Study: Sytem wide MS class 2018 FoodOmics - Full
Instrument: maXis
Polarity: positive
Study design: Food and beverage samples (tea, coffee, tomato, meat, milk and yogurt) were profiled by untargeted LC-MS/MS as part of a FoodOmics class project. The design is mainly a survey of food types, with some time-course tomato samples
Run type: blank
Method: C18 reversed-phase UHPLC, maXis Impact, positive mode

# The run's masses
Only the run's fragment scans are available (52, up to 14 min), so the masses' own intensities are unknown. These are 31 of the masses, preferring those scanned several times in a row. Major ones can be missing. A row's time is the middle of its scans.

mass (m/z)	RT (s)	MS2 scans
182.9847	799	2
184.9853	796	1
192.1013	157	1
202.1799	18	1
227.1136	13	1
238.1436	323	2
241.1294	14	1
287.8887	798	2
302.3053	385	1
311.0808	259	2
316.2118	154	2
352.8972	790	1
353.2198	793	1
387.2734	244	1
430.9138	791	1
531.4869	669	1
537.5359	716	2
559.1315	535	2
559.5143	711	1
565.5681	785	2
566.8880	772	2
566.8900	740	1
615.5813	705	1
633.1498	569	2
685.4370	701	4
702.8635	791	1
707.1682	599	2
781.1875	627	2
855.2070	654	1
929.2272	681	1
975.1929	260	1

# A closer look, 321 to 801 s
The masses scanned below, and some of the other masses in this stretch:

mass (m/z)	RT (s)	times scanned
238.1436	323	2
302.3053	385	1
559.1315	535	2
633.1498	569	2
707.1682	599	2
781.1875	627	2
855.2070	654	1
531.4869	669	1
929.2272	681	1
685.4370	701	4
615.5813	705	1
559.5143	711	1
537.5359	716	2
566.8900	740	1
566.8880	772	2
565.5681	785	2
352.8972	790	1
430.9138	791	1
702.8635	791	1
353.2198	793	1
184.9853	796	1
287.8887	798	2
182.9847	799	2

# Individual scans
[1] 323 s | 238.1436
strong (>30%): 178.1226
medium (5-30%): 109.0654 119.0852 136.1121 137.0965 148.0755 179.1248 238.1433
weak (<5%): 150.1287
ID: C13H20NO3+; most likely C13H19NO3 as [M+H]+. No structure assigned. Estimated probability 0.88.
Assigned peaks: 238.1433 precursor; 178.1226 C11H16NO+ loss of C2H4O2; 148.0755 C9H10NO+ loss of C4H10O2; 137.0965 C9H13O+; 136.1121 C9H14N+; 119.0852 C9H11+; 109.0654 C7H9O+

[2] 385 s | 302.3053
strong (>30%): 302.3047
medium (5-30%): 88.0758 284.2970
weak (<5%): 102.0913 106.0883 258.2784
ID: Ion formula C18H40NO2+; adduct and structure open.

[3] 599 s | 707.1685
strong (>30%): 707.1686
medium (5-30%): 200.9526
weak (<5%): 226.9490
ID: Reads as siloxane background ion. This scan alone may not settle the call. Estimated probability 0.93.

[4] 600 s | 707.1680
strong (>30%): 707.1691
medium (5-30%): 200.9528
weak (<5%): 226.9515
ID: Reads as siloxane background ion. This scan alone may not settle the call. Estimated probability 0.93.

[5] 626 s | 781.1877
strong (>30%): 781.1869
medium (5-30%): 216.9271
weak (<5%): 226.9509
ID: Reads as siloxane background ion. This scan alone may not settle the call. Estimated probability 0.93.

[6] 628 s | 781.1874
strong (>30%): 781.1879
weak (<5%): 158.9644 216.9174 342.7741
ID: Reads as siloxane background ion. This scan alone may not settle the call. Estimated probability 0.93.

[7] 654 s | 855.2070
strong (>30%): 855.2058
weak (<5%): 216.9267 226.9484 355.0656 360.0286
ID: Reads as siloxane background ion. This scan alone may not settle the call. Estimated probability 0.93.

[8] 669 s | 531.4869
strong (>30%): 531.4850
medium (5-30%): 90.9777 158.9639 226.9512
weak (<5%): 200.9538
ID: Ion formula C32H64N2NaO2+; adduct and structure open. This ion alone may not settle the call.

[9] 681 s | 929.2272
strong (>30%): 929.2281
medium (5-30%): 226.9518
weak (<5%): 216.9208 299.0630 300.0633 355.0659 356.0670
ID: Reads as siloxane background ion. This scan alone may not settle the call. Estimated probability 0.93.

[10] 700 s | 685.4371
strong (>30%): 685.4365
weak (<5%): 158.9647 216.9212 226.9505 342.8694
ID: Ion formula C42H63NaO4P+; adduct and structure open. This ion alone may not settle the call.

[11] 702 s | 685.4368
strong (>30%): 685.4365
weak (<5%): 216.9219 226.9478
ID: Ion formula C42H63NaO4P+; adduct and structure open. This ion alone may not settle the call.

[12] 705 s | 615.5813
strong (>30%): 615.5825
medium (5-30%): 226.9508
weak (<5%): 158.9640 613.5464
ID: Reads as inorganic or metal-containing ion. Estimated probability 0.80.

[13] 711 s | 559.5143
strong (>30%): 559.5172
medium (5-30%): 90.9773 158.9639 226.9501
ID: Ion formula C34H68N2NaO2+; adduct and structure open. This ion alone may not settle the call.

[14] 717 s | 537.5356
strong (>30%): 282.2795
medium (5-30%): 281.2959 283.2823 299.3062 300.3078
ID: Tentatively N-[2-(hexadecanoylamino)ethyl]hexadecanamide, CCCCCCCCCCCCCCCC(=O)NCCNC(=O)CCCCCCCCCCCCCCC or a related isomer (C34H68N2O2, [M+H]+). Estimated probability 0.68. Likely class: Fatty Acyls.
Assigned peaks: 299.3062 C18H39N2O+; 282.2795 C18H36NO+; 281.2959 C18H37N2+

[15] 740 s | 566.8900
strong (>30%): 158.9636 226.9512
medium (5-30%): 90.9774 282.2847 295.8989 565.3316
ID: Reads as salt cluster ion. Estimated probability 0.80.

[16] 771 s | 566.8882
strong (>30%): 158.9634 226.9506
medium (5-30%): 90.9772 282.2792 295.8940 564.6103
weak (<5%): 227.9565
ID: Reads as salt cluster ion. Estimated probability 0.80.

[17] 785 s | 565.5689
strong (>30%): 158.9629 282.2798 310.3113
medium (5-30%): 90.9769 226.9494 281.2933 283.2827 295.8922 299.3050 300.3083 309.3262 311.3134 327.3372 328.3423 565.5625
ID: [M+H]+ of C36H72N2O2; probably N-[2-(hexadecanoylamino)ethyl]octadecanamide, CCCCCCCCCCCCCCCCCC(=O)NCCNC(=O)CCCCCCCCCCCCCCC or a near isomer. Estimated probability 0.72.
Assigned peaks: 565.5625 precursor; 327.3372 C20H43N2O+; 310.3113 C20H40NO+; 309.3262 C20H41N2+; 299.3050 C18H39N2O+; 282.2798 C18H36NO+; 281.2933 C18H37N2+

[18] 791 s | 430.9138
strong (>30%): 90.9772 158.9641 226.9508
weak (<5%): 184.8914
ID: Reads as salt cluster ion. Estimated probability 0.84.

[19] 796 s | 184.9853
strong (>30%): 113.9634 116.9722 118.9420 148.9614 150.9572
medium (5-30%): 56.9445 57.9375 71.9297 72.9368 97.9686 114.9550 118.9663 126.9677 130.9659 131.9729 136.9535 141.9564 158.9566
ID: Reads as inorganic or metal-containing ion. Estimated probability 0.80.

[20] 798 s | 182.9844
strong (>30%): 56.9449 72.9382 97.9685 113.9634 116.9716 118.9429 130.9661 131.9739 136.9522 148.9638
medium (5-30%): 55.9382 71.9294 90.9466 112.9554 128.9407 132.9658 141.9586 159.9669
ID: Reads as inorganic or metal-containing ion. Estimated probability 0.80.

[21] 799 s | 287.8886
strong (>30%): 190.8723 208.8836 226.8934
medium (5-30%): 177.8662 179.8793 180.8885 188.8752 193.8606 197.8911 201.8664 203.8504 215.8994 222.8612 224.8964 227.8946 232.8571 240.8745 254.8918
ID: Reads as inorganic or metal-containing ion. Estimated probability 0.80.

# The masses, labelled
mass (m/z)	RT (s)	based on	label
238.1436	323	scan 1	probably C13H19NO3 [M+H]+
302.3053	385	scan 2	probably C18H40NO2+
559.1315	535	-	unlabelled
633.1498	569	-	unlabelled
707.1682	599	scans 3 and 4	probably a siloxane background ion
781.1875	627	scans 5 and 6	probably a siloxane background ion
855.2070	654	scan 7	probably a siloxane background ion
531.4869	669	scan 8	probably C32H64N2NaO2+
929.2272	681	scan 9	probably a siloxane background ion
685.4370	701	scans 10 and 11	probably C42H63NaO4P+
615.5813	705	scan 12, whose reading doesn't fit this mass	unlabelled
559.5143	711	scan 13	probably C34H68N2NaO2+
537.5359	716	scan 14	tentatively N-[2-(hexadecanoylamino)ethyl]hexadecanamide or an isomer, C34H68N2O2 [M+H]+, usually a lab contaminant
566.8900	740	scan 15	probably a salt cluster ion
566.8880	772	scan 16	probably a salt cluster ion
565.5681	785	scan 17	likely N-[2-(hexadecanoylamino)ethyl]octadecanamide or an isomer, C36H72N2O2 [M+H]+, usually a lab contaminant
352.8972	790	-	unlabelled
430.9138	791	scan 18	probably a salt cluster ion
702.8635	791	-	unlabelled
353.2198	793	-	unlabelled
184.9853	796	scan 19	probably an inorganic or metal-containing ion
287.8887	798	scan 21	probably an inorganic or metal-containing ion
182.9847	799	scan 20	probably an inorganic or metal-containing ion